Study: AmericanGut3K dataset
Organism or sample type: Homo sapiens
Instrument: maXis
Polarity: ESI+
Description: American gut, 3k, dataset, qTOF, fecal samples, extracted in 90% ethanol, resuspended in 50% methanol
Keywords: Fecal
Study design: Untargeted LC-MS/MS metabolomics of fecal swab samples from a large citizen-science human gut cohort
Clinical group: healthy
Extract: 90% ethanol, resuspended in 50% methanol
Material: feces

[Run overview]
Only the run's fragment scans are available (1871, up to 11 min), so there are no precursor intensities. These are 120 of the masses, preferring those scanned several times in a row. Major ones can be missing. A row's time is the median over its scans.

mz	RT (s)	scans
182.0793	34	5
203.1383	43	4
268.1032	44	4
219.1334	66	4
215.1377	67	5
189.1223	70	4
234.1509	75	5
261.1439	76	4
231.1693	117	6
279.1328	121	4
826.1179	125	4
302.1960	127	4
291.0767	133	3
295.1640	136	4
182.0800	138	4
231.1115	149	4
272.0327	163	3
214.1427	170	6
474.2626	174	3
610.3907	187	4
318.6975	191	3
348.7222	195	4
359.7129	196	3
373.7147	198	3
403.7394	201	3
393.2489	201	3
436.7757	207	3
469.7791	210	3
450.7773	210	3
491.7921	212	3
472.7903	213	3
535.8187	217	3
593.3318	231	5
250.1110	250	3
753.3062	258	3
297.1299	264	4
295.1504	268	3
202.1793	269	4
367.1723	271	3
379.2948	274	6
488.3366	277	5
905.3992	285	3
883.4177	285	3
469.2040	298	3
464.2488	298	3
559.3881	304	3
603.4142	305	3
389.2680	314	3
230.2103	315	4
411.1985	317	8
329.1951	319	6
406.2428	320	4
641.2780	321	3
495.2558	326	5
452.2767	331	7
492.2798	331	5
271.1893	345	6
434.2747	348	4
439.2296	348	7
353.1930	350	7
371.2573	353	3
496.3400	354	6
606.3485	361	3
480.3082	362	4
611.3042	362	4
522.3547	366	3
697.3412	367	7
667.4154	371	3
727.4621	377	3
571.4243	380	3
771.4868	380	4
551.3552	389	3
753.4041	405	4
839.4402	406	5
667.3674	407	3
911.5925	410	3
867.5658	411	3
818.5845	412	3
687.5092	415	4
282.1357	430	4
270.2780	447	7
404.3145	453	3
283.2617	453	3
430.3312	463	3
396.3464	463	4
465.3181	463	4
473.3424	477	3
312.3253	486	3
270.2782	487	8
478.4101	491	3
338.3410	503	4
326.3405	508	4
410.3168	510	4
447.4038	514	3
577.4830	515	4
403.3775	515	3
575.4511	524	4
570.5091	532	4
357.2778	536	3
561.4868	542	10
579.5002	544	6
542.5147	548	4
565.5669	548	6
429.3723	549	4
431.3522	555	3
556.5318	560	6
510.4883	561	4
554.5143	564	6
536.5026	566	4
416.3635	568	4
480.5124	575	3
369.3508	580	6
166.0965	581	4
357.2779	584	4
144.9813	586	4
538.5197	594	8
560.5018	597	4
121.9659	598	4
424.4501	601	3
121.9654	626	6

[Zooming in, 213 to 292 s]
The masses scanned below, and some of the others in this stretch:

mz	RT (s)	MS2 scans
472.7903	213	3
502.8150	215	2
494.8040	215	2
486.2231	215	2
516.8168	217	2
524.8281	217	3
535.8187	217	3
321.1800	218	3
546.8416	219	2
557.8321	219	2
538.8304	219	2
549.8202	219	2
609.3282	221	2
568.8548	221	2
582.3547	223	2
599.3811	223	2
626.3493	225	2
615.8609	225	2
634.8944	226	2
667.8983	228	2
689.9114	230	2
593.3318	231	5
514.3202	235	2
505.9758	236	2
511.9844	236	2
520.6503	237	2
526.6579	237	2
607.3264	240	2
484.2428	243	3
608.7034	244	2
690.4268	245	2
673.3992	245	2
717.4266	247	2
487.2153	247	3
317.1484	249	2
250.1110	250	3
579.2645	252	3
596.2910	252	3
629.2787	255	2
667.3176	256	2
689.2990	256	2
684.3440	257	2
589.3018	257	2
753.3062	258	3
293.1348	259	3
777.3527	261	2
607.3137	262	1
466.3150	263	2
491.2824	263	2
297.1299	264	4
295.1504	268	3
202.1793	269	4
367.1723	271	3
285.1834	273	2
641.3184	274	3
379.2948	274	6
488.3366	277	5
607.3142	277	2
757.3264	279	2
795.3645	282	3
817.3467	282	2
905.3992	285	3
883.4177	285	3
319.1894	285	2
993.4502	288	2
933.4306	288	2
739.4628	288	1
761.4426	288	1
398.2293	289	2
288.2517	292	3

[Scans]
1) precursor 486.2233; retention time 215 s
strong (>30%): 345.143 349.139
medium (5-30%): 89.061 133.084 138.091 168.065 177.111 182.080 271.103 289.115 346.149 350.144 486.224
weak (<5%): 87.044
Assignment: Tentative composition C25H32N3O7+. A better scan would help confirm this. Confidence 0.68.
Annotated peaks: 87.044 C4H7O2+ | 138.091 C8H12NO+ | 168.065 C8H10NO3+ | 182.080 C9H12NO3+ | 345.143 C18H21N2O5+ | 349.139 C17H21N2O6+ | 486.224 C25H32N3O7+ (precursor)

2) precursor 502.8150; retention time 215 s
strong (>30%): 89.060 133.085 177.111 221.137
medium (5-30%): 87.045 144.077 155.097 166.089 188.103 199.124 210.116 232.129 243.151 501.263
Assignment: Fragments with one fitting formula: 89.060 C4H9O2+, 87.045 C4H7O2+. Commonly read as 89.060 (polyethylene glycol unit), though other structures fit.

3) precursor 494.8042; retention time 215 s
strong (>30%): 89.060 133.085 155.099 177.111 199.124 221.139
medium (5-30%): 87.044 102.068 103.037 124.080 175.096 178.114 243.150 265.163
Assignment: Fragments with one fitting formula: 103.037 C4H7O3+, 89.060 C4H9O2+, 87.044 C4H7O2+. Commonly read as 89.060 (polyethylene glycol unit), though other structures fit.

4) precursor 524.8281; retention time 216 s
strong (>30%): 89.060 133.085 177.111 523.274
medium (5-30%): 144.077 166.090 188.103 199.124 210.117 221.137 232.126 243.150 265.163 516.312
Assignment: Fragments with one fitting formula: 89.060 C4H9O2+. Commonly read as 89.060 (polyethylene glycol unit), though other structures fit.

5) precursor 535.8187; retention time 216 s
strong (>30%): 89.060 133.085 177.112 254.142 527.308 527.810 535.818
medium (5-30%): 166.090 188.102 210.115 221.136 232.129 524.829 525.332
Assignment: Fragments with one fitting formula: 89.060 C4H9O2+. Commonly read as 89.060 (polyethylene glycol unit), though other structures fit.

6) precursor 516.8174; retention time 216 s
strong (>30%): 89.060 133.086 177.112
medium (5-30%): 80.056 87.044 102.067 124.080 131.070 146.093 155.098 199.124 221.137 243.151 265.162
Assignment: Fragments with one fitting formula: 89.060 C4H9O2+, 87.044 C4H7O2+. Commonly read as 89.060 (polyethylene glycol unit), though other structures fit.

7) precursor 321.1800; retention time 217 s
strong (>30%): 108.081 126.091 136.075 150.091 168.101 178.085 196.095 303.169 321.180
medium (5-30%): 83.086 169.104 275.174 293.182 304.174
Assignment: Ion C17H25N2O4+, likely [M+H]+ of C17H24N2O4; structure open. Confidence 0.91.
Annotated peaks: 83.086 C6H11+ | 108.081 C7H10N+ | 126.091 C7H12NO+ | 136.075 C8H10NO+ | 150.091 C9H12NO+ | 168.101 C9H14NO2+ | 178.085 C10H12NO2+ | 196.095 C10H14NO3+ | 275.174 C16H23N2O2+ (CH2O2 lost) | 293.182 C16H25N2O3+ (CO lost) | 303.169 C17H23N2O3+ (H2O lost) | 321.180 C17H25N2O4+ (precursor)

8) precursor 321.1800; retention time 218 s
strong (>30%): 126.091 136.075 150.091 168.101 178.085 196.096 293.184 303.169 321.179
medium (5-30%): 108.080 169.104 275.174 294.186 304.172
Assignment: Ion C17H25N2O4+, likely [M+H]+ of C17H24N2O4; structure open. Confidence 0.91.
Annotated peaks: 108.080 C7H10N+ | 126.091 C7H12NO+ | 136.075 C8H10NO+ | 150.091 C9H12NO+ | 168.101 C9H14NO2+ | 178.085 C10H12NO2+ | 196.096 C10H14NO3+ | 275.174 C16H23N2O2+ (CH2O2 lost) | 293.184 C16H25N2O3+ (CO lost) | 303.169 C17H23N2O3+ (H2O lost) | 321.179 C17H25N2O4+ (precursor)

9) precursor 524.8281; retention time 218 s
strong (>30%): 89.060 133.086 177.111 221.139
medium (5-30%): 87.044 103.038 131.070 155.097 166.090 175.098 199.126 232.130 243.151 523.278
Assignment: Fragments with one fitting formula: 103.038 C4H7O3+, 89.060 C4H9O2+, 87.044 C4H7O2+. Commonly read as 89.060 (polyethylene glycol unit), though other structures fit.

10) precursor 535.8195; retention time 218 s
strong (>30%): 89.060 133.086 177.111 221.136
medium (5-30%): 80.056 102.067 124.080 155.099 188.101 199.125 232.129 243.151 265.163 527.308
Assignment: Fragments with one fitting formula: 89.060 C4H9O2+. Commonly read as 89.060 (polyethylene glycol unit), though other structures fit.

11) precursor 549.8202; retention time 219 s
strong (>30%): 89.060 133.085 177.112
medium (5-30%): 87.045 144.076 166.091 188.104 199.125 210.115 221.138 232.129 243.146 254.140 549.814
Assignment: Fragments with one fitting formula: 89.060 C4H9O2+, 87.045 C4H7O2+. Commonly read as 89.060 (polyethylene glycol unit), though other structures fit.

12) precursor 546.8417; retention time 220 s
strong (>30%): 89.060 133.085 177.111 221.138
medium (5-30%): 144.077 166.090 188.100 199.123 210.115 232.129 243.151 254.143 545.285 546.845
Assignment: Fragments with one fitting formula: 89.060 C4H9O2+. Commonly read as 89.060 (polyethylene glycol unit), though other structures fit.

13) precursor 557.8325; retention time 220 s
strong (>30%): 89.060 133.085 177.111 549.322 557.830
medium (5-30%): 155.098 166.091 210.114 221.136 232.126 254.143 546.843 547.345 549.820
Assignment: Fragments with one fitting formula: 89.060 C4H9O2+. Commonly read as 89.060 (polyethylene glycol unit), though other structures fit.

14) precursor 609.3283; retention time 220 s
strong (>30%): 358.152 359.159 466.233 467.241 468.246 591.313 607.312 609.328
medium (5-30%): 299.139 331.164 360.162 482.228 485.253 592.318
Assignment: Ion C33H45N4O7+, likely [M+H]+ of C33H44N4O7; structure open. Confidence 0.97. Likely class: Tetrapyrroles and derivatives.
Annotated peaks: 299.139 C17H19N2O3+ | 331.164 C18H23N2O4+ | 467.241 C28H35O6+ | 468.246 C26H34N3O5+ | 485.253 C28H37O7+ | 591.313 C33H43N4O6+ (H2O lost) | 609.328 C33H45N4O7+ (precursor)

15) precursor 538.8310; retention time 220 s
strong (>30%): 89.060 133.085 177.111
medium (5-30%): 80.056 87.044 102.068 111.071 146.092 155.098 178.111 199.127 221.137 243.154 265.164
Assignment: Fragments with one fitting formula: 89.060 C4H9O2+, 87.044 C4H7O2+. Commonly read as 89.060 (polyethylene glycol unit), though other structures fit.

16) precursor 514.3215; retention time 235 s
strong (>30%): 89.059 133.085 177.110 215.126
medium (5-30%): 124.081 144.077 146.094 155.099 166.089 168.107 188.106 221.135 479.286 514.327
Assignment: Ion C23H48NO11+, likely [M+NH4]+ of C23H44O11; structure open. Confidence 0.90.
Annotated peaks: 89.059 C4H9O2+ | 133.085 C6H13O3+ | 177.110 C8H17O4+ | 188.106 C12H14NO+ | 215.126 C11H19O4+ | 479.286 C23H43O10+ (H2O + NH3 lost) | 514.327 C23H48NO11+ (precursor)
Candidates for C23H44O11 [M+NH4]+, with the chance of each: O=C(O)CCCCCCCC(=O)OCCOCCOCCOCCOCCOCCOCCO (in silico): 0.18 | something else: 0.82

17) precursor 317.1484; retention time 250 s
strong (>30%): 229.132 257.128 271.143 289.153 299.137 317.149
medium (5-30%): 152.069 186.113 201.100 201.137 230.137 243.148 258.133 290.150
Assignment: Ion C17H21N2O4+, likely [M+H]+ of C17H20N2O4; structure open. Confidence 0.82. Likely class: Tetrapyrroles and derivatives.
Annotated peaks: 152.069 C8H10NO2+ | 186.113 C9H16NO3+ | 201.100 C12H13N2O+ | 201.137 C13H17N2+ | 229.132 C14H17N2O+ (C3H4O3 lost) | 243.148 C15H19N2O+ (C2H2O3 lost) | 257.128 C15H17N2O2+ (C2H4O2 lost) | 271.143 C16H19N2O2+ (CH2O2 lost) | 289.153 C16H21N2O3+ (CO lost) | 299.137 C17H19N2O3+ (H2O lost) | 317.149 C17H21N2O4+ (precursor)
Candidates for C17H20N2O4 [M+H]+, with the chance of each: CCC1=C(C)C(=O)NC1=Cc1[nH]c(C=O)c(CCC(=O)O)c1C (in silico): 0.11 | CCC1=C(C)C(=Cc2[nH]c(C=O)c(CCC(=O)O)c2C)NC1=O (in silico): 0.05 | something else: 0.84

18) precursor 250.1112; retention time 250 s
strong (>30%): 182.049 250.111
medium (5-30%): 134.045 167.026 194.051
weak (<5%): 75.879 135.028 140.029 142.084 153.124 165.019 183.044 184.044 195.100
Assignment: Ion C11H16N5S+, likely [M+H]+ of C11H15N5S; structure open. Confidence 0.96.
Annotated peaks: 134.045 C5H4N5+ | 182.049 C6H8N5S+ (C5H8 lost) | 194.051 C7H8N5S+ (C4H8 lost) | 250.111 C11H16N5S+ (precursor)
Candidates for C11H15N5S [M+H]+, with the chance of each: N-(3-methylbut-2-enyl)-2-methylsulfanyl-7H-purin-6-amine, CSc1nc(NCC=C(C)C)c2[nH]cnc2n1: 0.34 | something else: 0.66

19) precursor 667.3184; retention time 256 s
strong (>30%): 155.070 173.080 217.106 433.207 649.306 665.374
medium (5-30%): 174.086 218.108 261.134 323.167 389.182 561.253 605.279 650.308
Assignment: Ion C30H51O16+, likely [M+H]+ of C30H50O16; structure open. Confidence 0.92. Likely class: Carboxylic acids and derivatives.
Annotated peaks: 155.070 C8H11O3+ | 173.080 C8H13O4+ | 217.106 C10H17O5+ | 261.134 C12H21O6+ | 323.167 C14H27O8+ | 389.182 C18H29O9+ | 433.207 C20H33O10+ | 561.253 C26H41O13+ | 605.279 C28H45O14+ (C2H6O2 lost) | 649.306 C30H49O15+ (H2O lost)
Candidates for C30H50O16 [M+H]+, with the chance of each: O=C(O)CCCCC(=O)OCCOCCOC(=O)CCCCC(=O)OCCOCCOC(=O)CCCCC(=O)OCCOCCO (in silico): 0.15 | something else: 0.85

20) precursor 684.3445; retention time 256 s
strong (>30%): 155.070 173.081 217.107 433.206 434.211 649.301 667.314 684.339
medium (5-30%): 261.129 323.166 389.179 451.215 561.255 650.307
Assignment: Elutes with scan 19, and together they fit one molecule, C30H50O16, as [M+H]+ there and [M+NH4]+ here. So this ion is probably C30H54NO16+.
Annotated peaks: 155.070 C8H11O3+ | 173.081 C8H13O4+ | 217.107 C10H17O5+ | 261.129 C19H17O+ | 323.166 C21H23O3+ | 389.179 C18H29O9+ | 433.206 C20H33O10+ | 451.215 C20H35O11+ | 649.301 C30H49O15+ (H2O + NH3 lost) | 650.307 C29H48NO15+ | 667.314 C30H51O16+ (NH3 lost) | 684.339 C30H54NO16+ (precursor)
Candidates for C30H50O16 [M+NH4]+, with the chance of each: O=C(O)CCCCC(=O)OCCOCCOC(=O)CCCCC(=O)OCCOCCOC(=O)CCCCC(=O)OCCOCCO (in silico): 0.16 | something else: 0.84

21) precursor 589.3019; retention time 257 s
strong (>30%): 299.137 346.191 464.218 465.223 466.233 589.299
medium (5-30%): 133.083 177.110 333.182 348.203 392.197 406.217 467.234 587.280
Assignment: Ion C33H41N4O6+, likely [M+H]+ of C33H40N4O6; structure open. Confidence 0.94.
Annotated peaks: 346.191 C22H24N3O+ | 406.217 C29H28NO+ | 465.223 C28H33O6+ | 589.299 C33H41N4O6+ (precursor)
Candidates for C33H40N4O6 [M+H]+, with the chance of each: CC=C1C(=CC2=NC(=Cc3[nH]c(CC4NC(=O)C(CC)=C4C)c(C)c3CCC(=O)O)C(CCC(=O)O)=C2C)NC(=O)C1C (in silico): 0.12 | something else: 0.88

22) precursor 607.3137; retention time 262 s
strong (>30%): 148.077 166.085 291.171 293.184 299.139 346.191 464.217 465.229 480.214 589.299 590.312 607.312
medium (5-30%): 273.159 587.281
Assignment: Ion C33H43N4O7+, likely [M+H]+ of C33H42N4O7; structure open. Confidence 0.95. Likely class: Tetrapyrroles and derivatives.
Annotated peaks: 148.077 C9H10NO+ | 273.159 C16H21N2O2+ | 291.171 C16H23N2O3+ | 299.139 C17H19N2O3+ | 346.191 C22H24N3O+ | 589.299 C33H41N4O6+ (H2O lost) | 607.312 C33H43N4O7+ (precursor)

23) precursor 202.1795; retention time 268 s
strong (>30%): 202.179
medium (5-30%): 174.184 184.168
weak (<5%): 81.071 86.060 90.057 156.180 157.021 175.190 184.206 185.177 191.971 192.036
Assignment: Ion C11H24NO2+, likely [M+H]+ of C11H23NO2; structure open. Confidence 0.96.
Annotated peaks: 174.184 C10H24NO+ (CO lost) | 184.168 C11H22NO+ (H2O lost) | 202.179 C11H24NO2+ (precursor)
Candidates for C11H23NO2 [M+H]+, with the chance of each: CCCCCCCCN(C=O)CCO (in silico): 0.18 | something else: 0.82

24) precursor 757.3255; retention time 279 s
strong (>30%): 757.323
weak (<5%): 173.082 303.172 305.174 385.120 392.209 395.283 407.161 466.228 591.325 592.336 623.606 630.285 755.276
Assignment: Tentative composition C38H53N4O8S2+. This ion alone may not settle the call. Confidence 0.51.

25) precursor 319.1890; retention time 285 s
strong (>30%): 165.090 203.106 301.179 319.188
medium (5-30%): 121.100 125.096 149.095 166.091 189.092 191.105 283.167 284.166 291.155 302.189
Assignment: The ion is C19H27O4+. Confidence 1.00.
Annotated peaks: 121.100 C9H13+ | 125.096 C8H13O+ | 149.095 C10H13O+ | 165.090 C10H13O2+ | 189.092 C12H13O2+ | 191.105 C12H15O2+ | 203.106 C13H15O2+ | 283.167 C19H23O2+ (2 H2O lost) | 291.155 C17H23O4+ (C2H4 lost) | 301.179 C19H25O3+ (H2O lost) | 319.188 C19H27O4+ (precursor)

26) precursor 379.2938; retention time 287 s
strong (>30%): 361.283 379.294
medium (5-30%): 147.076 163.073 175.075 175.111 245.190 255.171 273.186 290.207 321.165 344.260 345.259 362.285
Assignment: Tentative composition C22H39N2O3+. Confidence 0.60.
Annotated peaks: 147.076 C5H11N2O3+ | 163.073 C10H11O2+ | 175.075 C11H11O2+ | 175.111 C12H15O+ | 245.190 C17H25O+ | 255.171 C13H23N2O3+ | 344.260 C22H34NO2+ (H2O + NH3 lost) | 361.283 C22H37N2O2+ (H2O lost) | 379.294 C22H39N2O3+ (precursor)

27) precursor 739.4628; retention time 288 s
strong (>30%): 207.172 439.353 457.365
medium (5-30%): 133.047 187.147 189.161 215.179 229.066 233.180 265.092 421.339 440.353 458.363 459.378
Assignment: Tentative composition C40H67O12+. Confidence 0.76.
Annotated peaks: 187.147 C14H19+ | 189.161 C14H21+ | 207.172 C14H23O+ | 215.179 C16H23+ | 229.066 C17H9O+ | 265.092 C10H17O8+ | 439.353 C30H47O2+ | 457.365 C30H49O3+ | 459.378 C30H51O3+
Candidates for C40H66O12 [M+H]+, with the chance of each: CC1(CO)CC(O)C2(C)CCC3(C)C(=CCC4C5(C)CCC(OC6OCC(O)C(OC7OCC(O)C(O)C7O)C6O)C(C)(CO)C5CCC43C)C2C1: 0.19 | CC1(CO)CC(O)C2(C)CCC3(C)C(=CCC4C5(C)CCC(OC6OCC(O)C(O)C6O)C(C)(COC6OCC(O)C(O)C6O)C5CCC43C)C2C1: 0.05 | something else: 0.76

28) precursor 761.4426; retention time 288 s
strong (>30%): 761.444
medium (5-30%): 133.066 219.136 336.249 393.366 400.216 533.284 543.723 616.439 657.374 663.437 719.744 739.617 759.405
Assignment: Tentative composition C40H66NaO12+. This ion alone may not settle the call.

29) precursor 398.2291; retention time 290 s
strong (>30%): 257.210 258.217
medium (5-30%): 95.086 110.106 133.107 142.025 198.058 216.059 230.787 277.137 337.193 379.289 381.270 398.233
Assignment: Level 3: LPE 12:0 | C17H36NO7P | [M+H]+.
Annotated peaks: 95.086 C7H11+ | 142.025 C2H9NO4P+ | 257.210 C15H29O3+ | 398.233 C17H37NO7P+ (precursor)

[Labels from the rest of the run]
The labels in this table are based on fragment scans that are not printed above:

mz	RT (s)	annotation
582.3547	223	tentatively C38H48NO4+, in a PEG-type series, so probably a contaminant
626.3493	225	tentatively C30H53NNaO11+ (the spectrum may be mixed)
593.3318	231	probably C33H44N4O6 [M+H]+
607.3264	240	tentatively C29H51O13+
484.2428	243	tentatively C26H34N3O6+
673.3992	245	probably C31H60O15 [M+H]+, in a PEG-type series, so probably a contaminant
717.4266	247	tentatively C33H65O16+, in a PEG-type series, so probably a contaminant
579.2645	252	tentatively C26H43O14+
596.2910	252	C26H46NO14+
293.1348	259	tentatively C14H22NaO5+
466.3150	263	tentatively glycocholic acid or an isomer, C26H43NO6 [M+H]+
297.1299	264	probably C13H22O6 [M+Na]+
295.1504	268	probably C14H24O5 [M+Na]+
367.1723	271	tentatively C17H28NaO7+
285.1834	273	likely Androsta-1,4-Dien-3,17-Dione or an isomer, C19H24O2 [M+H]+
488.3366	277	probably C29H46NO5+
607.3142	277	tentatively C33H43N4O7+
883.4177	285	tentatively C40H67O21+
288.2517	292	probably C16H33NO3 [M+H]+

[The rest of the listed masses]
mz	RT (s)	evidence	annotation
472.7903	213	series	probably an ethoxylated polymer, in a series with steps of C2H4O
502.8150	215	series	probably an ethoxylated polymer, in a series with steps of C2H4O
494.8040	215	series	probably an ethoxylated polymer, in a series with steps of C2H4O
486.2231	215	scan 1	tentatively C25H32N3O7+
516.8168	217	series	probably an ethoxylated polymer, in a series with steps of C2H4O
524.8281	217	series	probably an ethoxylated polymer, in a series with steps of C2H4O
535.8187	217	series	probably an ethoxylated polymer, in a series with steps of C2H4O
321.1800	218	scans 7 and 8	probably C17H24N2O4 [M+H]+
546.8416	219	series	probably an ethoxylated polymer, in a series with steps of C2H4O
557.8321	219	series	probably an ethoxylated polymer, in a series with steps of C2H4O
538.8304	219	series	probably an ethoxylated polymer, in a series with steps of C2H4O
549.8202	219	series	probably an ethoxylated polymer, in a series with steps of C2H4O
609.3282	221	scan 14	probably C33H44N4O7 [M+H]+
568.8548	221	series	probably an ethoxylated polymer, in a series with steps of C2H4O
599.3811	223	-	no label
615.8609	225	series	probably an ethoxylated polymer, in a series with steps of C2H4O
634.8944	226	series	probably an ethoxylated polymer, in a series with steps of C2H4O
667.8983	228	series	probably an ethoxylated polymer, in a series with steps of C2H4O
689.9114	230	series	probably an ethoxylated polymer, in a series with steps of C2H4O
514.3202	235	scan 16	probably C23H44O11 [M+NH4]+
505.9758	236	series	probably an ethoxylated polymer, in a series with steps of C2H4O
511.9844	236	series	probably an ethoxylated polymer, in a series with steps of C2H4O
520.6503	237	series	probably an ethoxylated polymer, in a series with steps of C2H4O
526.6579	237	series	probably an ethoxylated polymer, in a series with steps of C2H4O
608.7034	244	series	probably an ethoxylated polymer, in a series with steps of C2H4O
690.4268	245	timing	probably [M+NH4]+ of the molecule that gives 673.3992 (C31H60O15), in a PEG-type series, so probably a contaminant
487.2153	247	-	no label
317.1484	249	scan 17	probably C17H20N2O4 [M+H]+
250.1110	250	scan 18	probably C11H15N5S [M+H]+
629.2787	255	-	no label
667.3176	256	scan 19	probably C30H50O16 [M+H]+
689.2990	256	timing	probably [M+Na]+ of the molecule that gives 667.3176 (C30H50O16)
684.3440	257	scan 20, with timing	probably [M+NH4]+ of the molecule that gives 667.3176 (C30H50O16)
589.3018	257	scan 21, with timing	probably [M+H-H2O]+ of the molecule that gives 607.3137 (C33H42N4O7)
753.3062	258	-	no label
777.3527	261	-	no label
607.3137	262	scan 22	probably C33H42N4O7 [M+H]+
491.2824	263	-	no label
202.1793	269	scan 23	probably C11H23NO2 [M+H]+
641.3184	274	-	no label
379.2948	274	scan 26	tentatively C22H39N2O3+
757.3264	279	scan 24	tentatively C38H53N4O8S2+
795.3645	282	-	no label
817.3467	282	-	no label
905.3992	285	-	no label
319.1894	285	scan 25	C19H27O4+
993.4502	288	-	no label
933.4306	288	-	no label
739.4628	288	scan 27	tentatively C40H67O12+
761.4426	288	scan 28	tentatively C40H66NaO12+
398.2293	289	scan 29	LPE 12:0, C17H36NO7P [M+H]+

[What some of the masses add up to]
- At 245 s, 2 masses probably come from one molecule, C31H60O15, in a PEG-type series, so probably a contaminant: 673.3992 [M+H]+ and 690.4268 [M+NH4]+.
- At 256 s, 3 masses probably come from one molecule, C30H50O16: 667.3176 [M+H]+, 689.2990 [M+Na]+ and 684.3440 [M+NH4]+.
- At 262 s, 2 masses probably come from one molecule, C33H42N4O7: 607.3137 [M+H]+ and 589.3018 [M+H-H2O]+.